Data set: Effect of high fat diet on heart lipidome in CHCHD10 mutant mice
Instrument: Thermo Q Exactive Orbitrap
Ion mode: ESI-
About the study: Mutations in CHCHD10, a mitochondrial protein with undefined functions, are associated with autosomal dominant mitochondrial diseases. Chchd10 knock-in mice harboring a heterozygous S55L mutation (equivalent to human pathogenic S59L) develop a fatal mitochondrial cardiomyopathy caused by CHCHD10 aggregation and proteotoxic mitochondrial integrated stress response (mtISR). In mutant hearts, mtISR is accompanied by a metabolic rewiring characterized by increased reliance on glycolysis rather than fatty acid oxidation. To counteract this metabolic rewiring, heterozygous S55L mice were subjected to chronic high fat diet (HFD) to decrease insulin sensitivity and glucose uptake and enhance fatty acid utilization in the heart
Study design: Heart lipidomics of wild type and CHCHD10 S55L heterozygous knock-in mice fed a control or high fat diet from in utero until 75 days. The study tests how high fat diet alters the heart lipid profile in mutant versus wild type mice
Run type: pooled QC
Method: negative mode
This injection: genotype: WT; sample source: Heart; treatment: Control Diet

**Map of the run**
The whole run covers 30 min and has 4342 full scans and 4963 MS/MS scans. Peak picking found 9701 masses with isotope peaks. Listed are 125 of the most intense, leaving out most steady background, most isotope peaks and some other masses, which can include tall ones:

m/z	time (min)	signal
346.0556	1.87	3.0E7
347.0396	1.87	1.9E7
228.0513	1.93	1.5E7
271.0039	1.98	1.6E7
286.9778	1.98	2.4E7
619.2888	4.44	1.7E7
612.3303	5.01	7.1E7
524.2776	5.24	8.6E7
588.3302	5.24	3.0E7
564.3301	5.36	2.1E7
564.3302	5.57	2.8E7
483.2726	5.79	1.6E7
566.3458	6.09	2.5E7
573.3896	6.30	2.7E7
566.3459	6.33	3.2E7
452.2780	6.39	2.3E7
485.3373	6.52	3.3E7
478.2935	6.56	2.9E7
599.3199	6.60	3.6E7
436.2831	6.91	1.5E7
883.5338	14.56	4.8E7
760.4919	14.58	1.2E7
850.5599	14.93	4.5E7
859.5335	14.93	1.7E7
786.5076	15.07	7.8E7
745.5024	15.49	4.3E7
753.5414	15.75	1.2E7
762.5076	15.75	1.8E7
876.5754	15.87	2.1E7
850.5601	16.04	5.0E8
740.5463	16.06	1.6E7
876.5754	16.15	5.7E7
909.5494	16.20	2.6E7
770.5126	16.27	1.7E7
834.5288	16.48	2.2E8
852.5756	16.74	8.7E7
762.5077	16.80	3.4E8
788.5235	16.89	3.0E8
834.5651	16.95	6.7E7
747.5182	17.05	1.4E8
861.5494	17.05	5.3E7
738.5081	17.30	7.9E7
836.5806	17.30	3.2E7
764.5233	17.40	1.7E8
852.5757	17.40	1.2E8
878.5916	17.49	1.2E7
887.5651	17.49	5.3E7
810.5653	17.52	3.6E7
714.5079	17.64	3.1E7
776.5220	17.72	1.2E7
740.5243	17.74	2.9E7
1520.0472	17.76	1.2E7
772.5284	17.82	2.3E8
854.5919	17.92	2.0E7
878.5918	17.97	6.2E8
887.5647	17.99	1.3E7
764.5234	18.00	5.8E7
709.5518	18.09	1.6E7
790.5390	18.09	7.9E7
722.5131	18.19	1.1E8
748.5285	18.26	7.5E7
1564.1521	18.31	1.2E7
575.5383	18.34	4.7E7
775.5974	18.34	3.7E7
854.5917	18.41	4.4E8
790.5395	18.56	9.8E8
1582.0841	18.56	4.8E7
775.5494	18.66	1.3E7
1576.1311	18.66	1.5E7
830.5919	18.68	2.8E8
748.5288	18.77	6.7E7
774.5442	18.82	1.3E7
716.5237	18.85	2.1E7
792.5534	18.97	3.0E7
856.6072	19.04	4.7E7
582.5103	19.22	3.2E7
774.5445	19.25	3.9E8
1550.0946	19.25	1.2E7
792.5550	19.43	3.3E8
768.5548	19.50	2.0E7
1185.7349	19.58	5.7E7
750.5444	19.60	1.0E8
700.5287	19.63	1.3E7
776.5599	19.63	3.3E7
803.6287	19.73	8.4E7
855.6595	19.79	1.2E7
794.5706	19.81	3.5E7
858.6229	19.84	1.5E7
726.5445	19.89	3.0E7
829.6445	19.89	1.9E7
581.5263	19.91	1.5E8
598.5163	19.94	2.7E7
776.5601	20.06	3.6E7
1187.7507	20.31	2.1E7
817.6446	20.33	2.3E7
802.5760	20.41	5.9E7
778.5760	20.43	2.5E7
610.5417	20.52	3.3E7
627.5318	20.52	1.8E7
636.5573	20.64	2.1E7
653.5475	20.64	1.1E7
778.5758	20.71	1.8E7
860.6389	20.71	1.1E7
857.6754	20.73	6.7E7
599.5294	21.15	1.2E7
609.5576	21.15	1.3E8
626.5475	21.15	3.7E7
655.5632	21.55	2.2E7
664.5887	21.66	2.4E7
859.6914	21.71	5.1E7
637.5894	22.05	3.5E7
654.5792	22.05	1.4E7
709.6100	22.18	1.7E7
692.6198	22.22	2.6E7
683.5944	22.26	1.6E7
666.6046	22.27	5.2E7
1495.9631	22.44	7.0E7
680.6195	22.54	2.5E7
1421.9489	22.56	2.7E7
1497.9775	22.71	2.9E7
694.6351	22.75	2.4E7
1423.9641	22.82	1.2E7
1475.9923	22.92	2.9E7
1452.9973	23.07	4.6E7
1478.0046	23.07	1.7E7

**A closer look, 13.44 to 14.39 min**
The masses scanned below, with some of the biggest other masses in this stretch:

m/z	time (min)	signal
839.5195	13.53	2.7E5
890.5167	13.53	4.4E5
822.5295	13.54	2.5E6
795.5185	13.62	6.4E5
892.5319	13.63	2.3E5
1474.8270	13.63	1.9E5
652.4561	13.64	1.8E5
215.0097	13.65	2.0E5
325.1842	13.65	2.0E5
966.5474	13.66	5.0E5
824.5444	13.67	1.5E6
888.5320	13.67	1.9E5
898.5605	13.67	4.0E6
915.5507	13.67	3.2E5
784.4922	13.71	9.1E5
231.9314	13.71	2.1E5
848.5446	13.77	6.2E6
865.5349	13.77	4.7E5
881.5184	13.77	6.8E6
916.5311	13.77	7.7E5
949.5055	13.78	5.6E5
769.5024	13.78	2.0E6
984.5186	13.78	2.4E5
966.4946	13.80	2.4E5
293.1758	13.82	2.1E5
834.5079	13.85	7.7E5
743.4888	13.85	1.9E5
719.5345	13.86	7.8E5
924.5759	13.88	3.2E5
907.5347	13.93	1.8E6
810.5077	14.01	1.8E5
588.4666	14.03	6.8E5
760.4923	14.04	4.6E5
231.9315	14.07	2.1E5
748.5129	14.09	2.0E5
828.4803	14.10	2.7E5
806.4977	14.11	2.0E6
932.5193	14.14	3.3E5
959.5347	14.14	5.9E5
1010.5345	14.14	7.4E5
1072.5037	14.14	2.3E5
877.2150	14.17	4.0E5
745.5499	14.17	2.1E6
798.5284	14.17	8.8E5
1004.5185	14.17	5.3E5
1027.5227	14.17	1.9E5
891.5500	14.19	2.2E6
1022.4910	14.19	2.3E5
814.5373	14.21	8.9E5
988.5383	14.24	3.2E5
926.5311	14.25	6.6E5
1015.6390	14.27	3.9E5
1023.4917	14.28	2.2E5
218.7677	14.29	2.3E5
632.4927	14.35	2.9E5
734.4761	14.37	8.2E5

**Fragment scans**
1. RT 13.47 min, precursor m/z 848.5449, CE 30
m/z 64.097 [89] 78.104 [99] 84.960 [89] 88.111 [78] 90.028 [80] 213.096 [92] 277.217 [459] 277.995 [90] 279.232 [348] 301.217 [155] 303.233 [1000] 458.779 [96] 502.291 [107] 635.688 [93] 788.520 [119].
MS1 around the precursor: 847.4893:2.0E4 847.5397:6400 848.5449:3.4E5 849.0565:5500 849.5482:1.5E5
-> Lipid: PC 38:7 (C46H78NO8P, [M+HCOO]-).
Peak assignments: 303.233: C20H31O2-; 301.217: C20H29O2-; 279.232: C18H31O2-; 277.217: C18H29O2-

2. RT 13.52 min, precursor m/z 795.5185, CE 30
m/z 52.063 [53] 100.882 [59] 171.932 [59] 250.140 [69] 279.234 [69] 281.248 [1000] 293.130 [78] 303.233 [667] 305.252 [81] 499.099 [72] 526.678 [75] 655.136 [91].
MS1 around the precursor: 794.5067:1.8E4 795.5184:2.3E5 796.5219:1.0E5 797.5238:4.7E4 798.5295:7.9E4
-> Best ion formula, uncertain: C44H76O10P-.
Peak assignments: 303.233: C20H31O2-; 281.248: C18H33O2-

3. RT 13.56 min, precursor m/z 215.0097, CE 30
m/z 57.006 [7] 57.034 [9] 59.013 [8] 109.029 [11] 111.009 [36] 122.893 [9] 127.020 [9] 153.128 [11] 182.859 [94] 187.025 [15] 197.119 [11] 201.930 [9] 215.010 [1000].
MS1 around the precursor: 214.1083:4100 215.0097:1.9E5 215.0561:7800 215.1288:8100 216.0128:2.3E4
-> No annotation.

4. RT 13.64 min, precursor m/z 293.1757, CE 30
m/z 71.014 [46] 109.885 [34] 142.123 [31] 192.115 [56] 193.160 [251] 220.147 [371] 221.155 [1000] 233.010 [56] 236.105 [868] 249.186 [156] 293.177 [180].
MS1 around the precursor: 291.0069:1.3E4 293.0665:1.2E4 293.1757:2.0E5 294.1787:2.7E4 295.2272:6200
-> Likely CC(C)(C)C1=CC(O)(CCC(=O)O)C=C(C(C)(C)C)C1=O or a close isomer (C17H26O4, [M-H]-). Class: Prenol lipids.
Structure candidates for C17H26O4 [M-H]-, most likely first: CC(C)(C)C1=CC(O)(CCC(=O)O)C=C(C(C)(C)C)C1=O, p=0.44; none of these, p=0.56
Peak assignments: 293.177: C17H25O4- (precursor); 249.186: C16H25O2- (loss of CO2); 236.105: C13H16O4-•; 221.155: C14H21O2- (loss of C3H4O2); 220.147: C14H20O2-•; 193.160: C13H21O-; 71.014: C3H3O2-

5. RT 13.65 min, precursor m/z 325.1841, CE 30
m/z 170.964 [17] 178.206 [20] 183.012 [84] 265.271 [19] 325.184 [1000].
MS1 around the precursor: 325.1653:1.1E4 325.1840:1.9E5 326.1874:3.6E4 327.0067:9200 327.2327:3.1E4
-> Ion C18H29O3S-, likely [M-H]- of C18H30O3S; structure open. Class: Benzene and substituted derivatives.
Peak assignments: 325.184: C18H29O3S- (precursor); 183.012: C8H7O3S-

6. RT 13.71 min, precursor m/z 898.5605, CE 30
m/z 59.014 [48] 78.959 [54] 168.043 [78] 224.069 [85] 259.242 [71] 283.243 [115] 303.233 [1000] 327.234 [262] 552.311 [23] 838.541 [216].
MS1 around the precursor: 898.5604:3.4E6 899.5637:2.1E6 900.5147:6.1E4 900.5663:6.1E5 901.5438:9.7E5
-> phosphatidylcholine; PC 20:4_22:6; C50H80NO8P; [M+HCOO]-. Double-bond positions are not determined.
Peak assignments: 838.541: C49H77NO8P- (loss of C2H4O2); 327.234: C22H31O2-; 303.233: C20H31O2-; 283.243: C21H31-; 259.242: C19H31-; 224.069: C7H15NO5P-; 168.043: C4H11NO4P-; 78.959: O3P-; 59.014: C2H3O2-

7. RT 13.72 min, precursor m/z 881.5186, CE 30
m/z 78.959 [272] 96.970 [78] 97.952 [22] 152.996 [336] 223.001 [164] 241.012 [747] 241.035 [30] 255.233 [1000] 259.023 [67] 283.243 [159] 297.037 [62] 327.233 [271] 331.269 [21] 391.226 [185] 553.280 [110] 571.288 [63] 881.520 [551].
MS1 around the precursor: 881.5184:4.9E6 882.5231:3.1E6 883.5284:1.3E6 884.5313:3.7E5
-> Fragments are those of a phosphatidylinositol. Mass fits PI 16:0_22:6, C47H79O13P, as [M-H]-.
Peak assignments: 881.520: C47H78O13P- (precursor); 571.288: C25H48O12P-; 553.280: C25H46O11P-; 391.226: C19H36O6P-; 327.233: C22H31O2-; 297.037: C9H14O9P-; 283.243: C21H31-; 259.023: C6H12O9P-; 255.233: C16H31O2-; 241.012: C6H10O8P-; 223.001: C6H8O7P-; 152.996: C3H6O5P-; 96.970: H2O4P-; 78.959: O3P-

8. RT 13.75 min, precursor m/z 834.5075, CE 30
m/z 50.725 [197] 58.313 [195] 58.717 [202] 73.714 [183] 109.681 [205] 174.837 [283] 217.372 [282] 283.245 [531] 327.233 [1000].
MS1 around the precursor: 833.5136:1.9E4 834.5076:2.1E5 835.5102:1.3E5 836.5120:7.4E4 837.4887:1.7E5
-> A weak lead: PE 44:12, C49H74NO8P, [M-H]-. Some main peaks are unassigned, so the spectrum may be mixed.

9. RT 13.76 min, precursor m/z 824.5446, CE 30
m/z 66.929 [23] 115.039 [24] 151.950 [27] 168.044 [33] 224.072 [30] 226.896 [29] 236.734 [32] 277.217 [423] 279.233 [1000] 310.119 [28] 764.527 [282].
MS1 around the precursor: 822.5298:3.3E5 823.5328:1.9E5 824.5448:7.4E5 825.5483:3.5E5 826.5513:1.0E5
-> Fragments are those of a phosphatidylcholine. Mass fits PC 18:2_18:3, C44H78NO8P, as [M+HCOO]-.
Peak assignments: 279.233: C18H31O2-; 277.217: C18H29O2-

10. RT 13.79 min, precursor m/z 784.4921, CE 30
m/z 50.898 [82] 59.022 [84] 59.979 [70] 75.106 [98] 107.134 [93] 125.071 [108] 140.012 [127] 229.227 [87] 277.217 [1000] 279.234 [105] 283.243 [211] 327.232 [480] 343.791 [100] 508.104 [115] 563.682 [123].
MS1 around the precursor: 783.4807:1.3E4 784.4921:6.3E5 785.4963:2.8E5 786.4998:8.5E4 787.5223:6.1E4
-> Lipid: PE 18:3_22:6 (C45H72NO8P, [M-H]-).
Peak assignments: 327.232: C22H31O2-; 283.243: C21H31-; 277.217: C18H29O2-; 140.012: C2H7NO4P-

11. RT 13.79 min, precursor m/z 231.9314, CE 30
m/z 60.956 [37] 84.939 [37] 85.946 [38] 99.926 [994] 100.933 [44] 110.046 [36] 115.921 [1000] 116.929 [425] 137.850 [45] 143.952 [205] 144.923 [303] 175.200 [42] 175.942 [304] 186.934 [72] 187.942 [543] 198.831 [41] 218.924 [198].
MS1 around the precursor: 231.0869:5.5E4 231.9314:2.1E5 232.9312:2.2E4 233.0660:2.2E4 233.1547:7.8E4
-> Reads as inorganic or metal-containing ion.

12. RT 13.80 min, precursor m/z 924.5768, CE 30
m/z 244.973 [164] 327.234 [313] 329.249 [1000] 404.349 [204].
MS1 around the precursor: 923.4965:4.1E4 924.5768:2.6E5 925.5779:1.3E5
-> Probably PC 44:11, C52H82NO8P, as [M+HCOO]-.
Peak assignments: 329.249: C22H33O2-; 327.234: C22H31O2-; 244.973: C7H4NO7P-•

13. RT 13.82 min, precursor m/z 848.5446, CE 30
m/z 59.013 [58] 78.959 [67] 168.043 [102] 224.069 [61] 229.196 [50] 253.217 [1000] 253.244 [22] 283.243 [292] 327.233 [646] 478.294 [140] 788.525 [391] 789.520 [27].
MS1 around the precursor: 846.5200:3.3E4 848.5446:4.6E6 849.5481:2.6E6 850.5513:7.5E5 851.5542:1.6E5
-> Level 3: PC 16:1_22:6 | C46H78NO8P | [M+HCOO]-.
Peak assignments: 788.525: C45H75NO8P- (loss of C2H4O2); 478.294: C23H45NO7P-; 327.233: C22H31O2-; 283.243: C21H31-; 253.217: C16H29O2-; 229.196: C17H25-; 224.069: C7H15NO5P-; 168.043: C4H11NO4P-; 78.959: O3P-; 59.013: C2H3O2-

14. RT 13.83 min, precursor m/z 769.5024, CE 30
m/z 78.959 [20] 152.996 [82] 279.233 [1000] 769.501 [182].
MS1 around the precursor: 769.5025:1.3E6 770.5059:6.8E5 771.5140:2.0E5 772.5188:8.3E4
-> Fragments are those of a phosphatidylglycerol (or its isomer BMP). Mass fits PG 18:2_18:2, C42H75O10P, as [M-H]-.
Peak assignments: 769.501: C42H74O10P- (precursor); 279.233: C18H31O2-; 152.996: C3H6O5P-

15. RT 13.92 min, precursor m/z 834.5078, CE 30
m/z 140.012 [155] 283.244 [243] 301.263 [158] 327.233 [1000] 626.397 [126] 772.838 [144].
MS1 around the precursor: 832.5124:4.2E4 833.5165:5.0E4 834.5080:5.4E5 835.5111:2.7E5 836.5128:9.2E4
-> Level 3: PE 22:6_22:6 | C49H74NO8P | [M-H]-.
Peak assignments: 626.397: C37H57NO5P-; 327.233: C22H31O2-; 283.244: C21H31-; 140.012: C2H7NO4P-

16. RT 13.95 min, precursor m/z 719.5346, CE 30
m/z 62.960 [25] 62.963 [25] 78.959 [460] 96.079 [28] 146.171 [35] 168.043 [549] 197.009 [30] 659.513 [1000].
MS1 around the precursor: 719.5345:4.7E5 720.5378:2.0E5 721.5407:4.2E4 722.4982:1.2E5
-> Level 3: SM 32:1;O2 | C37H75N2O6P | [M+HCOO]-. Sum composition; the individual chains are not resolved.
Peak assignments: 659.513: C36H72N2O6P- (loss of C2H4O2); 168.043: C4H11NO4P-; 78.959: O3P-

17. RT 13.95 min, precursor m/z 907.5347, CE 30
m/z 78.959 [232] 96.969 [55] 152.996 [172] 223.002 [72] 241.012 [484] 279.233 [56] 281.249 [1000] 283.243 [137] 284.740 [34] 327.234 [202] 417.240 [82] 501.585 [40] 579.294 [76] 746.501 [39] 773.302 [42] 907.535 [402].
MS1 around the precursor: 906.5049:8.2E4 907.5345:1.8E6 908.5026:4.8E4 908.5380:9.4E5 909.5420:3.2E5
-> PI 18:1_22:6, C49H81O13P, [M-H]-; phosphatidylinositol by its class-specific fragments.
Peak assignments: 907.535: C49H80O13P- (precursor); 579.294: C27H48O11P-; 417.240: C21H38O6P-; 327.234: C22H31O2-; 283.243: C21H31-; 281.249: C18H33O2-; 279.233: C18H31O2-; 241.012: C6H10O8P-; 223.002: C6H8O7P-; 152.996: C3H6O5P-; 96.969: H2O4P-; 78.959: O3P-

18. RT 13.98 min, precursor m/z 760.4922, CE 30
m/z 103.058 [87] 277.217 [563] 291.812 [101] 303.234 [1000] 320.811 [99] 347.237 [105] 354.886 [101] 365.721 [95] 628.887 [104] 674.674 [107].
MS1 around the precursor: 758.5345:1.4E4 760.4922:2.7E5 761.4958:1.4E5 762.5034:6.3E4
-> Probably PE 38:7, C43H72NO8P, as [M-H]-.
Peak assignments: 347.237: C18H36O4P-; 303.234: C20H31O2-; 277.217: C18H29O2-

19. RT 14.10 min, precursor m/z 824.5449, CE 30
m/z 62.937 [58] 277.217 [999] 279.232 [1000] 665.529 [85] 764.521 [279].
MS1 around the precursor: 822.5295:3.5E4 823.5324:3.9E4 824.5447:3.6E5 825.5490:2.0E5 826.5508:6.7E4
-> [M+HCOO]- of PC 18:2_18:3, C44H78NO8P (rule-based lipid annotation).
Peak assignments: 665.529: C40H74O5P-; 279.232: C18H31O2-; 277.217: C18H29O2-

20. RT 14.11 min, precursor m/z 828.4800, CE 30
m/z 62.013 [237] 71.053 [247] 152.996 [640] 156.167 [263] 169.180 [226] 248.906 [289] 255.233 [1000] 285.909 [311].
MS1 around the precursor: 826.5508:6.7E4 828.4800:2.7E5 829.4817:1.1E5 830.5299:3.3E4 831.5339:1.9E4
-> Appears at about the same time as scan 18, and the two masses fit one molecule, C43H72NO8P, as [M-H]- there and [M-H+HCOONa]- here. Without that clue: A weak lead: PS 38:6, C44H74NO10P, [M+Na-2H]-. This ion alone may not settle the call.
Peak assignments: 255.233: C16H31O2-

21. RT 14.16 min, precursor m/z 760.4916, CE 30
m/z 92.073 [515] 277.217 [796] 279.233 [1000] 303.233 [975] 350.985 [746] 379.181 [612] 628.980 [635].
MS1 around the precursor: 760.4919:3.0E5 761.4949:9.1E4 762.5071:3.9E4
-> Ion C43H71NO8P-, likely [M-H]- of C43H72NO8P; structure open.
Structure candidates for C43H72NO8P [M-H]-, most likely first: CCC=CCC=CCC=CCC=CCC=CCCCC(=O)NCCOP(=O)(O)OCC(O)COC(=O)CCCCCCCC=CCC=CCCCCC, p=0.17; CCCCCC=CCC=CCC=CCC=CCCCC(=O)NCCOP(=O)(O)OCC(O)COC(=O)CCCCC=CCC=CCC=CCCCCC, p=0.06; CCC=CCC=CCC=CCC=CCCCCCCC(=O)OCC(O)COP(=O)(O)OCCNC(=O)CCCCC=CCC=CCC=CCCCCC, p=0.06; CCC=CCC=CCC=CCCCCCCCC(=O)OCC(O)COP(=O)(O)OCCNC(=O)CCCC=CCC=CCC=CCC=CCCCCC, p=0.06; none of these, p=0.65
Peak assignments: 303.233: C20H31O2-; 279.233: C18H31O2-; 277.217: C18H29O2-

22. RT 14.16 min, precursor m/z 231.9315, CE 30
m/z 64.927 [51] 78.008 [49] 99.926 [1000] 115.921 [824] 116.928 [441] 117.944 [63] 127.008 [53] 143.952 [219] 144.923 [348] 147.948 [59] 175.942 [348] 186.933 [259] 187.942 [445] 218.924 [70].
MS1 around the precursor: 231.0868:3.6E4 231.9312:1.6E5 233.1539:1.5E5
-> Reads as inorganic or metal-containing ion.

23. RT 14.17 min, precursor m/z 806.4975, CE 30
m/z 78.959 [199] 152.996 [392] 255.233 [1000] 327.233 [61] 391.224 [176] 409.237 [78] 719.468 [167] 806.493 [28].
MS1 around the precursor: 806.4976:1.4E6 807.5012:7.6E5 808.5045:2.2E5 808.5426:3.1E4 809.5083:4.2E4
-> Lipid: PS 16:0_22:6 (C44H74NO10P, [M-H]-).
Peak assignments: 806.493: C44H73NO10P- (precursor); 409.237: C19H38O7P-; 327.233: C22H31O2-; 255.233: C16H31O2-; 152.996: C3H6O5P-; 78.959: O3P-

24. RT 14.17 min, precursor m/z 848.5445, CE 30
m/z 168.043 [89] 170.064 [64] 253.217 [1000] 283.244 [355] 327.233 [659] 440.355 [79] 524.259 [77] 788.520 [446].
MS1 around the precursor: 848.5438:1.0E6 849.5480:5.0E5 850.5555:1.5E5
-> PC 16:1_22:6, C46H78NO8P, [M+HCOO]-; phosphatidylcholine by its class-specific fragments. Chain lengths come from the fragments; sn-positions and double-bond positions are open.
Peak assignments: 327.233: C22H31O2-; 283.244: C21H31-; 253.217: C16H29O2-; 168.043: C4H11NO4P-

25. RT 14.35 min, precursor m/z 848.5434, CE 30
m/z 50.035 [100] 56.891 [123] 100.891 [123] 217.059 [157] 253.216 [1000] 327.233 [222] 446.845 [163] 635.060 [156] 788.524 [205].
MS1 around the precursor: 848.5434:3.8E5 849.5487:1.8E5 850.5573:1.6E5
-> The fragments point to phosphatidylcholine: PC 16:1_22:6, C46H78NO8P, [M+HCOO]-.
Peak assignments: 788.524: C45H75NO8P- (loss of C2H4O2); 327.233: C22H31O2-; 217.059: C8H11NO6-•

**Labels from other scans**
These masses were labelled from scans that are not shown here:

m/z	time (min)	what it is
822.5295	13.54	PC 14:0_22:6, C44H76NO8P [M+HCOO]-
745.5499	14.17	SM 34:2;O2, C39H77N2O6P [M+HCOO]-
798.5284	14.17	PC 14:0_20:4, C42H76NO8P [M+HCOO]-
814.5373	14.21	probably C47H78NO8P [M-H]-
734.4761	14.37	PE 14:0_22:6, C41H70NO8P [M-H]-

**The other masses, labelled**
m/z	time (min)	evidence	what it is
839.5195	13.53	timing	probably [M+NO3]- of the molecule that gives 822.5295 (PC 14:0_22:6)
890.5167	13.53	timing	probably [M+HCOO+HCOONa]- of the molecule that gives 822.5295 (PC 14:0_22:6)
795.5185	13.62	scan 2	tentatively C44H76O10P-
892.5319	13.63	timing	probably [M+HCOO+HCOONa]- of the molecule that gives 824.5444 (PC 18:2_18:3)
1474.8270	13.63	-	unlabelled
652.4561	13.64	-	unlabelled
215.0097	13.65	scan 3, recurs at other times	unlabelled (perhaps background, or a peak's tail)
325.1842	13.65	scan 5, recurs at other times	probably C18H30O3S [M-H]- (perhaps background, or a peak's tail)
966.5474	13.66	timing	probably [M+HCOO+HCOONa]- of the molecule that gives 898.5605 (PC 20:4_22:6)
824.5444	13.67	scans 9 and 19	PC 18:2_18:3, C44H78NO8P [M+HCOO]-
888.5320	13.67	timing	probably [M+Cl]- of the molecule that gives 898.5605 (PC 20:4_22:6)
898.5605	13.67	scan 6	PC 20:4_22:6, C50H80NO8P [M+HCOO]-
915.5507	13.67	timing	probably [M+NO3]- of the molecule that gives 898.5605 (PC 20:4_22:6)
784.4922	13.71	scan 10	PE 18:3_22:6, C45H72NO8P [M-H]-
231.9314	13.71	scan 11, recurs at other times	probably an inorganic or metal-containing ion (perhaps background, or a peak's tail)
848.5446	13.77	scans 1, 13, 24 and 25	PC 38:7, C46H78NO8P [M+HCOO]-
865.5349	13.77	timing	probably [M+NO3]- of the molecule that gives 848.5446 (PC 38:7)
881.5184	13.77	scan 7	PI 16:0_22:6, C47H79O13P [M-H]-
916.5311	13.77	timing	probably [M+HCOO+HCOONa]- of the molecule that gives 848.5446 (PC 38:7)
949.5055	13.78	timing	probably [M-H+HCOONa]- of the molecule that gives 881.5184 (PI 16:0_22:6)
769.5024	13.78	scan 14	PG 18:2_18:2 or its isomer BMP, C42H75O10P [M-H]-
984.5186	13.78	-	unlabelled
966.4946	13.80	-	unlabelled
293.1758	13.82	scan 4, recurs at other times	likely CC(C)(C)C1=CC(O)(CCC(=O)O)C=C(C(C)(C)C)C1=O or an isomer, C17H26O4 [M-H]-, usually a lab contaminant (perhaps background, or a peak's tail)
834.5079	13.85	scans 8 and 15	PE 22:6_22:6, C49H74NO8P [M-H]-
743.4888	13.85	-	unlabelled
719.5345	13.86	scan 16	SM 32:1;O2, C37H75N2O6P [M+HCOO]-
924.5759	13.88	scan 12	likely PC 44:11, C52H82NO8P [M+HCOO]-
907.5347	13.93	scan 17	PI 18:1_22:6, C49H81O13P [M-H]-
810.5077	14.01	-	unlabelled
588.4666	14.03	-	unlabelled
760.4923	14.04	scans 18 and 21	likely PE 38:7, C43H72NO8P [M-H]-
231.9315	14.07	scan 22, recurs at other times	probably an inorganic or metal-containing ion (perhaps background, or a peak's tail)
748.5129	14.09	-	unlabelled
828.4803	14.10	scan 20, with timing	probably [M+Na-2H]- of the molecule that gives 806.4977 (PS 16:0_22:6)
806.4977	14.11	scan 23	PS 16:0_22:6, C44H74NO10P [M-H]-
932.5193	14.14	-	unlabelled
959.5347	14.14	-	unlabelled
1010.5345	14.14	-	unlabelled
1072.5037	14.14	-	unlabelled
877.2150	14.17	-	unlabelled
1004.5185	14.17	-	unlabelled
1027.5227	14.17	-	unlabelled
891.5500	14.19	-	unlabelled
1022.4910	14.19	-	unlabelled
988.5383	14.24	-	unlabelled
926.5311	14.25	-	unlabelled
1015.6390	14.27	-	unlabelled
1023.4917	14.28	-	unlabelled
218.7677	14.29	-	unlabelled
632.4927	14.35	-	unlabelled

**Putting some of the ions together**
- At 13.54 min, 3 masses probably come from one molecule, PC 14:0_22:6 (C44H76NO8P): 822.5295 [M+HCOO]-, 839.5195 [M+NO3]- and 890.5167 [M+HCOO+HCOONa]-.
- At 13.67 min, 4 masses probably come from one molecule, PC 20:4_22:6 (C50H80NO8P): 898.5605 [M+HCOO]-, 888.5320 [M+Cl]-, 915.5507 [M+NO3]- and 966.5474 [M+HCOO+HCOONa]-.
- At 13.67 min, 2 masses probably come from one molecule, PC 18:2_18:3 (C44H78NO8P): 824.5444 [M+HCOO]- and 892.5319 [M+HCOO+HCOONa]-.
- At 13.77 min, 2 masses probably come from one molecule, PI 16:0_22:6 (C47H79O13P): 881.5184 [M-H]- and 949.5055 [M-H+HCOONa]-.
- At 13.77 min, 3 masses probably come from one molecule, PC 38:7 (C46H78NO8P): 848.5446 [M+HCOO]-, 865.5349 [M+NO3]- and 916.5311 [M+HCOO+HCOONa]-.
- At 14.11 min, 2 masses probably come from one molecule, PS 16:0_22:6 (C44H74NO10P): 806.4977 [M-H]- and 828.4803 [M+Na-2H]-.